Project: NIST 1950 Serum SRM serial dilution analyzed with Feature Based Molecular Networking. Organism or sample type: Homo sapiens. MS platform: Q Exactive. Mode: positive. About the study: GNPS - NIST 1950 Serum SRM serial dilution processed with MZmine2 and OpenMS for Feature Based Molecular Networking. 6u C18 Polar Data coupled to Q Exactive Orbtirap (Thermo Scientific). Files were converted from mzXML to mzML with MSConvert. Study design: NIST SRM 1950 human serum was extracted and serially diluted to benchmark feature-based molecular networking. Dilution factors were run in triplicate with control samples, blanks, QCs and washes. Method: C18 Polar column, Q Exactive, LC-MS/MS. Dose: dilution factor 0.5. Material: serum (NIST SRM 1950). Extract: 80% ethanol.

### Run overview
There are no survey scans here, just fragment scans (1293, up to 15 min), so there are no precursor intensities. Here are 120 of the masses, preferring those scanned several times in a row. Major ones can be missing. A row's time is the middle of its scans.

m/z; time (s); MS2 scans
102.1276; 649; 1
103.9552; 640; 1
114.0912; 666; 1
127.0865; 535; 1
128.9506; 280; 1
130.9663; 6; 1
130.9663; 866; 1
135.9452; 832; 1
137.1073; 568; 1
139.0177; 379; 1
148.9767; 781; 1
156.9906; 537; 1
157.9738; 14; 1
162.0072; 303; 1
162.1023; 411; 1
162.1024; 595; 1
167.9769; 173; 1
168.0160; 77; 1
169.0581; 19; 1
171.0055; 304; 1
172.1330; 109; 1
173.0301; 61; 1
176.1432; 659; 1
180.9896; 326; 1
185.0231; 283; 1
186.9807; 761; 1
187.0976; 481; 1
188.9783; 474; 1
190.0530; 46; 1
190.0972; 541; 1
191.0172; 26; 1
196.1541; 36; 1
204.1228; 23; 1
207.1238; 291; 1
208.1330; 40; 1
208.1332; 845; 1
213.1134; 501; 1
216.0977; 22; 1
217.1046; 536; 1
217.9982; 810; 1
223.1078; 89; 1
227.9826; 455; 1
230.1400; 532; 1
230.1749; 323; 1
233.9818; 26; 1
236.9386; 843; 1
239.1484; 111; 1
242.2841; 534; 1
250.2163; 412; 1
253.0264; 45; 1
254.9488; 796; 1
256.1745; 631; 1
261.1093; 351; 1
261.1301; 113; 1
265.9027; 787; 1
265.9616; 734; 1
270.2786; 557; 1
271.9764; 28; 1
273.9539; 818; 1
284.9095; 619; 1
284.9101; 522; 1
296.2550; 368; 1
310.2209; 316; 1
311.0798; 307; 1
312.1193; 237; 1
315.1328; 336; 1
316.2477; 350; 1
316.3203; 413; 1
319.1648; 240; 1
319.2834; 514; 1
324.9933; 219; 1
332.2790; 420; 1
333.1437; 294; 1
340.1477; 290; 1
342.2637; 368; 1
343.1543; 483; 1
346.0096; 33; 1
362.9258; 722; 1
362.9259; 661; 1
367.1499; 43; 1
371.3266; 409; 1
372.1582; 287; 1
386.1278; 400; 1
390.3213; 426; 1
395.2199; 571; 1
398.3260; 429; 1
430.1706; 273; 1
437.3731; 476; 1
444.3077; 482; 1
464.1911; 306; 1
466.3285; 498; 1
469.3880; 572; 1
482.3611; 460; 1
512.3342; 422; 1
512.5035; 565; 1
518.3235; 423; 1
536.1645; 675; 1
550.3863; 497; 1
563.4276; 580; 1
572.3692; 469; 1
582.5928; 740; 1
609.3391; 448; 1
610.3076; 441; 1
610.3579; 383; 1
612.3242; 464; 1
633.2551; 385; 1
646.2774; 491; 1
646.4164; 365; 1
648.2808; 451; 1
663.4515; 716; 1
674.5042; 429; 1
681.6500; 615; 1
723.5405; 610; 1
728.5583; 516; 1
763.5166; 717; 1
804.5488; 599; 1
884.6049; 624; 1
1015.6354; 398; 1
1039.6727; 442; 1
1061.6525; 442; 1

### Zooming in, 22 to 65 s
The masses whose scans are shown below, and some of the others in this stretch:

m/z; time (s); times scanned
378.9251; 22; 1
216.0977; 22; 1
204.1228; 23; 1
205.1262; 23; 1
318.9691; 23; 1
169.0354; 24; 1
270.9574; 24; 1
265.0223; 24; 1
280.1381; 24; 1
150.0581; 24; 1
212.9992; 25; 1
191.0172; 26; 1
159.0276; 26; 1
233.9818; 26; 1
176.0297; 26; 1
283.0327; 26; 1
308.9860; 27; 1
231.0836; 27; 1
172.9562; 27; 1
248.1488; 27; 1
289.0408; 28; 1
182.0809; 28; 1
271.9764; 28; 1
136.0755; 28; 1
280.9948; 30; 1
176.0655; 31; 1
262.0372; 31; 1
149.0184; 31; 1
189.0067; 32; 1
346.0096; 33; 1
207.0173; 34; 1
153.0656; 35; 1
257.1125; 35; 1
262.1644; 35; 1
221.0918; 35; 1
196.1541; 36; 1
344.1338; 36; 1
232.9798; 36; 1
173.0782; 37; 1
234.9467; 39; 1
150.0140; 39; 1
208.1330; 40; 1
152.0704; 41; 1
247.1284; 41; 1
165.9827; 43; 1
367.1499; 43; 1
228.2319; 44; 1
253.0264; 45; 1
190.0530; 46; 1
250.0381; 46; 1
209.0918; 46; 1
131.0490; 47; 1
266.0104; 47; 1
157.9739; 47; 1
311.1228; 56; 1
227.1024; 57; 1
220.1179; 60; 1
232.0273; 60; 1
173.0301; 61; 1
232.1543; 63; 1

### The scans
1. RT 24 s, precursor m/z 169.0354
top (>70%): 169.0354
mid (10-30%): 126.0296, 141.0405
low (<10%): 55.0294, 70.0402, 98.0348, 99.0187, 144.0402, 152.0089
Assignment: Putatively Uric acid (C5H4N4O3, [M+H]+): O=c1[nH]c(=O)c2[nH]c(=O)[nH]c2[nH]1.
Peak formulas, by exact mass: 169.0354 = precursor; 141.0405 = C4H5N4O2+ (CO lost); 126.0296 = C4H4N3O2+ (HNCO lost); 99.0187 = C3H3N2O2+ (C2H2N2O lost); 98.0348 = C3H4N3O+ (C2HNO2 lost)

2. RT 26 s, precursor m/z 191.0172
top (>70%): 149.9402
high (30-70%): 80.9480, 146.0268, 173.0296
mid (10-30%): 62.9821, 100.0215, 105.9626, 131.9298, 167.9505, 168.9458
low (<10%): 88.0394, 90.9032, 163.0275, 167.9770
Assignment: Appears at about the same time as scan 1, and together they fit one molecule, C5H4N4O3, as [M+H]+ there and [M+Na]+ here. The ion is then C5H4N4NaO3+.

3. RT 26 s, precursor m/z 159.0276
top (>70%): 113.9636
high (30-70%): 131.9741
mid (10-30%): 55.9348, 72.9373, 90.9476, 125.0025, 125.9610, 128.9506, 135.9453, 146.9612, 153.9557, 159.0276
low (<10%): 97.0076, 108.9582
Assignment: Likely inorganic or metal-containing ion. (p = 0.80)

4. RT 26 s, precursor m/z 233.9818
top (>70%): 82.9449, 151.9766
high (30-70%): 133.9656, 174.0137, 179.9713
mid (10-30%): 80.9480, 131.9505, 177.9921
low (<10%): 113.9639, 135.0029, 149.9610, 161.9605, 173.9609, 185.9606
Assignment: Likely inorganic or metal-containing ion. (p = 0.65)

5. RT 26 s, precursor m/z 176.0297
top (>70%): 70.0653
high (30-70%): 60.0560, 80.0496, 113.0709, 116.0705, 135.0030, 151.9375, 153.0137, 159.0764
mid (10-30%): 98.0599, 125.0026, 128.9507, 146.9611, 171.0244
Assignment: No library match. No confident formula.

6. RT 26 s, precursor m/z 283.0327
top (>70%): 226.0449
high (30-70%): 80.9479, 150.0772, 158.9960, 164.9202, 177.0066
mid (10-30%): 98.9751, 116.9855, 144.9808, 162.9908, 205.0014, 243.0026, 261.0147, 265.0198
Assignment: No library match. No confident formula.

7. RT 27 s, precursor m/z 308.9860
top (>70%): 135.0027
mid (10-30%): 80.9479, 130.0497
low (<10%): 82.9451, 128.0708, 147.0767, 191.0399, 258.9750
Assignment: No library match. No confident formula.

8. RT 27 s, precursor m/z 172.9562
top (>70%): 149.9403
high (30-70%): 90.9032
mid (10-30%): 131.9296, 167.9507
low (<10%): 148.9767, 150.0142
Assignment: Likely inorganic or metal-containing ion. (p = 0.80)

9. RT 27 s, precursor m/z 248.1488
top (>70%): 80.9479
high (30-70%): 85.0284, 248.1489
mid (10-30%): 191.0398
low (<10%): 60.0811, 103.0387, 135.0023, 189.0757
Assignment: [M+H]+ of CAR 4:0;O, C11H21NO5 (rule-based lipid annotation).
Peak formulas, by exact mass: 248.1489 = precursor; 189.0757 = C8H13O5+ (C3H9N lost); 103.0387 = C4H7O3+ (C7H15NO2 lost); 85.0284 = C4H5O2+ (C7H17NO3 lost); 60.0811 = C3H10N+ (C8H12O5 lost)

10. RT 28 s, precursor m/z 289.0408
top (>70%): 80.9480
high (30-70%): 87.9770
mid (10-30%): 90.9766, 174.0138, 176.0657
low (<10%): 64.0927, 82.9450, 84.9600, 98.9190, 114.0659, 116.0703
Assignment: Likely inorganic or metal-containing ion. (p = 0.80)

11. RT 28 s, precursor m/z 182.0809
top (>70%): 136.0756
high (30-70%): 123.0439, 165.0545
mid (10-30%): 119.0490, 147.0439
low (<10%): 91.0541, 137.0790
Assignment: Tyrosine, C9H11NO3, [M+H]+, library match (level 2). SMILES NC(Cc1ccc(O)cc1)C(=O)O.
Peak formulas, by exact mass: 165.0545 = C9H9O3+ (NH3 lost); 147.0439 = C9H7O2+ (H2O + NH3 lost); 136.0756 = C8H10NO+ (CH2O2 lost); 123.0439 = C7H7O2+ (C2H5NO lost); 119.0490 = C8H7O+ (CH5NO2 lost); 91.0541 = C7H7+ (C2H5NO3 lost)

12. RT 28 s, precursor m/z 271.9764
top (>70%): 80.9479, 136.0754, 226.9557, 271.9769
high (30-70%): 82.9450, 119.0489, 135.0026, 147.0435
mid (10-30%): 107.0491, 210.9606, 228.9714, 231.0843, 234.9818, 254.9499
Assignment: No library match. No confident formula. Precursor loses NH3 to 254.9499, HNCO to 228.9714, CH3NO to 226.9557.

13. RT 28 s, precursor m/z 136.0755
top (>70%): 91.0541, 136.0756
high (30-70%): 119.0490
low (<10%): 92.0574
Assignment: Ion formula C8H10NO+; adduct and structure open. Possibly formed in the source. (p = 1.00).
Peak formulas, by exact mass: 136.0756 = precursor; 119.0490 = C8H7O+ (NH3 lost); 91.0541 = C7H7+ (CH3NO lost)

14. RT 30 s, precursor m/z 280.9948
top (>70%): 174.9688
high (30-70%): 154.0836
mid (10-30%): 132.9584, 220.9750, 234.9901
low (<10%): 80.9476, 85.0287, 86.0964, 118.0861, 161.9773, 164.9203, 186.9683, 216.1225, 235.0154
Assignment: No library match. No confident formula. Precursor loses CH2O2 to 234.9901, C2H4O2 to 220.9750.

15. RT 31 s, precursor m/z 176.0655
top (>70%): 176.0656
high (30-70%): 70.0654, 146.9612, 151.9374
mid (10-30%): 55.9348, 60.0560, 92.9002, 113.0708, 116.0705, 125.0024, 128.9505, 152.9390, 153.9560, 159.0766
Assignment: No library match. No confident formula.

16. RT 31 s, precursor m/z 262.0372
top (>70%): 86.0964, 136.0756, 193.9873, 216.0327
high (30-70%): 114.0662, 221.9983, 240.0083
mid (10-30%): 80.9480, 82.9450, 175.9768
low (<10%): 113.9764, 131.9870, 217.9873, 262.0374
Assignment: Best ion formula, uncertain: C9H12NO6S+. (p = 0.64).
Peak formulas, by exact mass: 262.0374 = precursor; 216.0327 = C8H10NO4S+ (CH2O2 lost); 175.9768 = C5H4O5S+•; 136.0756 = C8H10NO+ (CH2O5S lost)
Possible structures for C9H11NO6S [M+H]+ (probability): tyrosine O-sulfate, NC(Cc1ccc(OS(=O)(=O)O)cc1)C(=O)O (0.44); N-sulfotyrosine, O=C(O)C(Cc1ccc(O)cc1)NS(=O)(=O)O (0.08); none of these (0.48)

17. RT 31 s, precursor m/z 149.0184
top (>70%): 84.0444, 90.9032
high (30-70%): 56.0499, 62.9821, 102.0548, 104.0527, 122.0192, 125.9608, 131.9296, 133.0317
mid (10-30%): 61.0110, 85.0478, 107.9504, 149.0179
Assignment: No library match. No confident formula.

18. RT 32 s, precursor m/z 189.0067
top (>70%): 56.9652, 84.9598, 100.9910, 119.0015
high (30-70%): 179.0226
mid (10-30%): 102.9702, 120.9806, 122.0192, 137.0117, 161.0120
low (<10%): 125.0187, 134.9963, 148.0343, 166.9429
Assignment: Probably not a sample metabolite as such: calcium adduct ion, CaC5H9O5+. (p = 0.97)

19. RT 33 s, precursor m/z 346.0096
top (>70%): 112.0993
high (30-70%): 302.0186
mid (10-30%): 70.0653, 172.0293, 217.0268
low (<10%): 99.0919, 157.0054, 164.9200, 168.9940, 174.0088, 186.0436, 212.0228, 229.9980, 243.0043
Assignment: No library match. No confident formula.

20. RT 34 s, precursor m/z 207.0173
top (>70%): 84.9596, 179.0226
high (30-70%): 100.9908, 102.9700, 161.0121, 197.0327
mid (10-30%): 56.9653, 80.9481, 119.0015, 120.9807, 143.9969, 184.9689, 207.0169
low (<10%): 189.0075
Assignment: Probably not a sample metabolite as such: calcium adduct ion, CaC5H11O6+. (p = 0.85)

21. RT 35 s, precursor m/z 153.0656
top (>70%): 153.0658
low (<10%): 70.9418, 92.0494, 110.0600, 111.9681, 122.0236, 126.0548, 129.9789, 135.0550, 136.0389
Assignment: C7H8N2O2, seen as [M+H]+; assigned to N1-Methyl-2-pyridone-5-carboxamide, Cn1cc(C(N)=O)ccc1=O. (p = 0.95).
Peak formulas, by exact mass: 153.0658 = precursor; 136.0389 = C7H6NO2+ (NH3 lost); 135.0550 = C7H7N2O+ (H2O lost); 126.0548 = C6H8NO2+ (HCN lost); 122.0236 = C6H4NO2+ (CH5N lost); 110.0600 = C6H8NO+ (HNCO lost); 92.0494 = C6H6N+ (CH3NO2 lost)
Possible structures for C7H8N2O2 [M+H]+ (probability): N1-Methyl-2-pyridone-5-carboxamide, Cn1cc(C(N)=O)ccc1=O (0.95); none of these (0.05)

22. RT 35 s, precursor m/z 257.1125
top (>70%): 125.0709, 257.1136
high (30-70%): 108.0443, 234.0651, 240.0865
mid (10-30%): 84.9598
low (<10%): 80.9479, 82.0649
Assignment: Likely formula C11H16N2O5 ([M+H]+, ion C11H17N2O5+). (p = 0.88).
Peak formulas, by exact mass: 257.1136 = precursor; 240.0865 = C11H14NO5+ (NH3 lost); 125.0709 = C6H9N2O+ (C5H8O4 lost); 108.0443 = C6H6NO+ (C5H11NO4 lost); 82.0649 = C5H8N+ (C6H9NO5 lost)
Possible structures for C11H16N2O5 [M+H]+ (probability): 1-(beta-Ribofuranosyl)-1,4-dihydronicotinamide, NC(=O)C1=CN(C2OC(CO)C(O)C2O)C=CC1 (0.50); none of these (0.50)

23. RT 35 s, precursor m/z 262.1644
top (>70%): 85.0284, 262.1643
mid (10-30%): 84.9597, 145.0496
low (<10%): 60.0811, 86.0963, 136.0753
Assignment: Fragments are those of a acylcarnitine. Mass fits CAR 5:0;O, C12H23NO5, as [M+H]+.
Peak formulas, by exact mass: 262.1643 = precursor; 145.0496 = C6H9O4+ (C6H15NO lost); 136.0753 = C8H10NO+; 86.0963 = C5H12N+ (C7H12O5 lost); 85.0284 = C4H5O2+ (C8H19NO3 lost); 60.0811 = C3H10N+

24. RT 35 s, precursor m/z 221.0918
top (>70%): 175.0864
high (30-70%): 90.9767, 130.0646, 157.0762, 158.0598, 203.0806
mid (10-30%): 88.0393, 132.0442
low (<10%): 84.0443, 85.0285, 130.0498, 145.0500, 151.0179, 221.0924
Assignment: Likely formula C11H12N2O3 ([M+H]+, ion C11H13N2O3+). (p = 0.97).
Peak formulas, by exact mass: 221.0924 = precursor; 203.0806 = C11H11N2O2+ (H2O lost); 175.0864 = C10H11N2O+ (CH2O2 lost); 158.0598 = C10H8NO+ (CH5NO2 lost); 157.0762 = C10H9N2+ (CH2O2 + H2O lost); 132.0442 = C8H6NO+ (C3H7NO2 lost); 130.0646 = C9H8N+ (C2H5NO3 lost); 130.0498 = C5H8NO3+ (C6H5N lost); 88.0393 = C3H6NO2+ (C8H7NO lost); 85.0285 = C4H5O2+ (C7H8N2O lost); 84.0443 = C4H6NO+ (C7H7NO2 lost)
Possible structures for C11H12N2O3 [M+H]+ (probability): Oxindolylalanine, NC(CC1C(=O)Nc2ccccc21)C(=O)O (0.33); O=C(O)C1CC2(O)c3ccccc3NC2N1 (0.12); O=CC1CC2(O)c3ccccc3NC2(O)N1 (0.05); none of these (0.50)

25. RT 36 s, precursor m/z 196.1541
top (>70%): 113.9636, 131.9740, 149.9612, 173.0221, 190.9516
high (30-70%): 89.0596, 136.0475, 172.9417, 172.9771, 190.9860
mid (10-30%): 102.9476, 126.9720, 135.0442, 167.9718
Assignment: Best ion formula, uncertain: C8H22NO4+. The call may need more than this one scan. Much of the strong signal is not assigned to this ion.

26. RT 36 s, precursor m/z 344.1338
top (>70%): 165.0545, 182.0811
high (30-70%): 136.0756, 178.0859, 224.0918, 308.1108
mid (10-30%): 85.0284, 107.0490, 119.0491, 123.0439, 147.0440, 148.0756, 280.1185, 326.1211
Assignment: Ion formula C15H22NO8+; adduct and structure open. (p = 1.00). Likely class: Carboxylic acids and derivatives.
Peak formulas, by exact mass: 280.1185 = C14H18NO5+ (CH2O2 + H2O lost); 224.0918 = C11H14NO4+ (C4H8O4 lost); 182.0811 = C9H12NO3+ (C6H10O5 lost); 178.0859 = C10H12NO2+ (C5H10O6 lost); 165.0545 = C9H9O3+ (C6H13NO5 lost); 148.0756 = C9H10NO+ (C6H12O7 lost); 147.0440 = C9H7O2+ (C6H15NO6 lost); 136.0756 = C8H10NO+; 123.0439 = C7H7O2+; 119.0491 = C8H7O+; 107.0490 = C7H7O+; 85.0284 = C4H5O2+

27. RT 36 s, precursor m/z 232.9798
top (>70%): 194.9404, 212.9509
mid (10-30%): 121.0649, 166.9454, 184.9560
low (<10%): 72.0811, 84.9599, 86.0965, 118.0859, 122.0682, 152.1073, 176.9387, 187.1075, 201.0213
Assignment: Likely inorganic or metal-containing ion. (p = 0.80)

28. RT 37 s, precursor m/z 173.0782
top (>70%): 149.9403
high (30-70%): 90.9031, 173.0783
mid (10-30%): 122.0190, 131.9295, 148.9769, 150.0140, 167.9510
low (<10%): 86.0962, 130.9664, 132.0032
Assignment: Likely inorganic or metal-containing ion. A better scan would help confirm this. (p = 0.78)

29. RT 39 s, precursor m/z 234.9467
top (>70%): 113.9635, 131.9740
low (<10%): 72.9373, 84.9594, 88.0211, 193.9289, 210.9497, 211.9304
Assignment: Likely inorganic or metal-containing ion. (p = 0.80)

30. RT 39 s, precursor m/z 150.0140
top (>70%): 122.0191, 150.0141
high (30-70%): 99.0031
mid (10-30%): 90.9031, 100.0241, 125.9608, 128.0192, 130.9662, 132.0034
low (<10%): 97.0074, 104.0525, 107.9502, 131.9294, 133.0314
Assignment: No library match. No confident formula. Precursor loses H2O to 132.0034, CO to 122.0191.

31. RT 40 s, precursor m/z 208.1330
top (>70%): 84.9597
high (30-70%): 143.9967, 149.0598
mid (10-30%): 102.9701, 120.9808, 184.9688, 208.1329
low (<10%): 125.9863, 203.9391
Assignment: Best ion formula, uncertain: C12H18NO2+. Much of the strong signal is not assigned to this ion.

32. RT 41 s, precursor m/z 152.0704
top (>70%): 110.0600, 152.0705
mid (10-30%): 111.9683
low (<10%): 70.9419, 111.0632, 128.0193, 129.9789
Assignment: Likely formula C8H9NO2 ([M+H]+, ion C8H10NO2+). (p = 0.94).
Peak formulas, by exact mass: 152.0705 = precursor; 110.0600 = C6H8NO+ (C2H2O lost)
Possible structures for C8H9NO2 [M+H]+ (probability): Acetaminophen, CC(=O)Nc1ccc(O)cc1 (0.36); 2-Acetamidophenol, CC(=O)Nc1ccccc1O (0.05); none of these (0.59)

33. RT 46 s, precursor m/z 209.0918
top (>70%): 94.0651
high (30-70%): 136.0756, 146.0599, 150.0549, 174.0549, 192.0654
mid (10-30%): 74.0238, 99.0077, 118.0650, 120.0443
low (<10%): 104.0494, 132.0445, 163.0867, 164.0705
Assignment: Putatively Kynurenine (C10H12N2O3, [M+H]+): Nc1ccccc1C(=O)CC(N)C(=O)O No standard was run, so an isomer is possible.
Peak formulas, by exact mass: 192.0654 = C10H10NO3+ (NH3 lost); 174.0549 = C10H8NO2+ (H2O + NH3 lost); 164.0705 = C9H10NO2+ (CH3NO lost); 163.0867 = C9H11N2O+ (CH2O2 lost); 150.0549 = C8H8NO2+ (C2H5NO lost); 146.0599 = C9H8NO+ (CH5NO2 lost); 136.0756 = C8H10NO+ (C2H3NO2 lost); 132.0445 = C8H6NO+ (C2H7NO2 lost); 120.0443 = C7H6NO+ (C3H7NO2 lost); 118.0650 = C8H8N+ (C2H5NO3 lost); 104.0494 = C7H6N+ (C3H7NO3 lost); 99.0077 = C4H3O3+ (C6H10N2 lost); 94.0651 = C6H8N+ (C4H5NO3 lost); 74.0238 = C2H4NO2+ (C8H9NO lost)

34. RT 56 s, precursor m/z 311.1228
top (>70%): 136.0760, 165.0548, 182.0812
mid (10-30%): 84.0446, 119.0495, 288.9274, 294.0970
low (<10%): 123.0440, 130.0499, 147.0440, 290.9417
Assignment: Level 2: Glutamyltyrosine | C14H18N2O6 | [M+H]+ | c1cc(O)ccc1CC(NC(=O)CCC(N)C(=O)O)C(=O)O.
Peak formulas, by exact mass: 294.0970 = C14H16NO6+ (NH3 lost); 182.0812 = C9H12NO3+ (C5H7NO3 lost); 165.0548 = C9H9O3+ (C5H10N2O3 lost); 147.0440 = C9H7O2+ (C5H12N2O4 lost); 136.0760 = C8H10NO+ tyrosine immonium; 130.0499 = C5H8NO3+ (C9H11NO3 lost); 123.0440 = C7H7O2+ (C7H12N2O4 lost); 119.0495 = C8H7O+ (C6H12N2O5 lost); 84.0446 = C4H6NO+

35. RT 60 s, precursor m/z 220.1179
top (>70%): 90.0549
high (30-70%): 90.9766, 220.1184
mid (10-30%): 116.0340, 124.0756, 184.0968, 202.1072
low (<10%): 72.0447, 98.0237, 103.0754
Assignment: C9H17NO5, seen as [M+H]+. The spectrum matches pantothenic acid, C(=O)(O)CCNC(=O)C(O)C(C)(C)CO (MSI level 2).
Peak formulas, by exact mass: 220.1184 = precursor; 202.1072 = C9H16NO4+ (H2O lost); 184.0968 = C9H14NO3+ (2 H2O lost); 124.0756 = C7H10NO+; 116.0340 = C4H6NO3+ (C5H12O2 lost); 103.0754 = C5H11O2+ (C4H7NO3 lost); 98.0237 = C4H4NO2+; 90.0549 = C3H8NO2+ (C6H10O3 lost); 72.0447 = C3H6NO+ (C6H12O4 lost)

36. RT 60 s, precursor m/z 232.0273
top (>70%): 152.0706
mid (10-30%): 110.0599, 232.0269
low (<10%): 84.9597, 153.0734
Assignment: C8H9NO5S, seen as [M+H]+; assigned to Paracetamol sulfate, CC(=O)Nc1ccc(OS(=O)(=O)O)cc1. (p = 0.91). Likely class: Organic sulfuric acids and derivatives.
Peak formulas, by exact mass: 232.0269 = precursor; 152.0706 = C8H10NO2+ (SO3 lost); 110.0599 = C6H8NO+ (C2H2O4S lost)
Possible structures for C8H9NO5S [M+H]+ (probability): Paracetamol sulfate, CC(=O)Nc1ccc(OS(=O)(=O)O)cc1 (0.91); none of these (0.09)

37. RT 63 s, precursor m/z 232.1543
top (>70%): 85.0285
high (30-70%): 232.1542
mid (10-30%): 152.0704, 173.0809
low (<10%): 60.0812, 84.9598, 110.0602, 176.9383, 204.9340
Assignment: acylcarnitine; CAR 4:0; C11H21NO4; [M+H]+.
Peak formulas, by exact mass: 232.1542 = precursor; 173.0809 = C8H13O4+ (C3H9N lost); 152.0704 = C8H10NO2+; 110.0602 = C6H8NO+; 85.0285 = C4H5O2+ (C7H17NO2 lost); 60.0812 = C3H10N+ (C8H12O4 lost)

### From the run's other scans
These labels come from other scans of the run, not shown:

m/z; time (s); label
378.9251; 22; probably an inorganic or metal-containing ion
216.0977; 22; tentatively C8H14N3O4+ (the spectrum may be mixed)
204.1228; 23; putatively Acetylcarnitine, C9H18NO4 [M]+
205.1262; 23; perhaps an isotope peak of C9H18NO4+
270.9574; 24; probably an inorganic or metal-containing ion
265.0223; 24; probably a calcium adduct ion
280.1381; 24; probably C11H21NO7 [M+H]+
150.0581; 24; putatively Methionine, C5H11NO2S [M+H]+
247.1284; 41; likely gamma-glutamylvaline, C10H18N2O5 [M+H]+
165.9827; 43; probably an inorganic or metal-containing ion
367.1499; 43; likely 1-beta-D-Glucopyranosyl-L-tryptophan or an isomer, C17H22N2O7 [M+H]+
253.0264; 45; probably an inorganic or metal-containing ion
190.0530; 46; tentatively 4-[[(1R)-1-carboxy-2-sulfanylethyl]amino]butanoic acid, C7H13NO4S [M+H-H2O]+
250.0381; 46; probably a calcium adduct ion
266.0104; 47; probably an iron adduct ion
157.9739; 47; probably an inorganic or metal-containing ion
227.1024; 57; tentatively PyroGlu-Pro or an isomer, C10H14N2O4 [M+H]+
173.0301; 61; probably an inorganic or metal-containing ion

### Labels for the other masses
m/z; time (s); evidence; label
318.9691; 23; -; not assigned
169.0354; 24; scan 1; putatively Uric acid, C5H4N4O3 [M+H]+
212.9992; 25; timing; probably [M+2Na-H]+ of the molecule that gives 169.0354 (putatively Uric acid)
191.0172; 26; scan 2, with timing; probably [M+Na]+ of the molecule that gives 169.0354 (putatively Uric acid)
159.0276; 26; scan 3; probably an inorganic or metal-containing ion
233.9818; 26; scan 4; probably an inorganic or metal-containing ion
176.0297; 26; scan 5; not assigned
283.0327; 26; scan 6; not assigned
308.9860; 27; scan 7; not assigned
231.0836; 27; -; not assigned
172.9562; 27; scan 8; probably an inorganic or metal-containing ion
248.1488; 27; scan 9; CAR 4:0;O, C11H21NO5 [M+H]+
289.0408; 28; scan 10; probably an inorganic or metal-containing ion
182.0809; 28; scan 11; putatively Tyrosine, C9H11NO3 [M+H]+
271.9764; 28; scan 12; not assigned
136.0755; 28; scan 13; C8H10NO+
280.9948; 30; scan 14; not assigned
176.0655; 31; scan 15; not assigned
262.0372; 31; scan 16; tentatively C9H12NO6S+
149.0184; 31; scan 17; not assigned
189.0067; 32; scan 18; probably a calcium adduct ion
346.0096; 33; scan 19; not assigned
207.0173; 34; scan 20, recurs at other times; probably a calcium adduct ion (perhaps background, or a peak's tail)
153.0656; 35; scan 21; N1-Methyl-2-pyridone-5-carboxamide, C7H8N2O2 [M+H]+
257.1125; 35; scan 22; probably C11H16N2O5 [M+H]+
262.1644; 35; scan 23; CAR 5:0;O, C12H23NO5 [M+H]+
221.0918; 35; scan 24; probably C11H12N2O3 [M+H]+
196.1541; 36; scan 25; tentatively C8H22NO4+ (the spectrum may be mixed)
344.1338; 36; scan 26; C15H22NO8+
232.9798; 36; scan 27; probably an inorganic or metal-containing ion
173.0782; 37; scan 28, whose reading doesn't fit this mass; not assigned
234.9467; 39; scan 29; probably an inorganic or metal-containing ion
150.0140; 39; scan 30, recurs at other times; not assigned (perhaps background, or a peak's tail)
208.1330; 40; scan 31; tentatively C12H18NO2+ (the spectrum may be mixed)
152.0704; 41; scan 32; probably C8H9NO2 [M+H]+
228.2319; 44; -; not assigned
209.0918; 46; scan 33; putatively Kynurenine, C10H12N2O3 [M+H]+
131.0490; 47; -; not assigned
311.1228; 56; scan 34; putatively Glutamyltyrosine, C14H18N2O6 [M+H]+
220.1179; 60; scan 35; putatively pantothenic acid, C9H17NO5 [M+H]+
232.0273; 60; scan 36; Paracetamol sulfate, C8H9NO5S [M+H]+
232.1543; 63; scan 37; CAR 4:0, C11H21NO4 [M+H]+

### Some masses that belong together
- At 24 s, 3 masses probably come from one molecule, putatively Uric acid (C5H4N4O3): 169.0354 [M+H]+, 191.0172 [M+Na]+ and 212.9992 [M+2Na-H]+.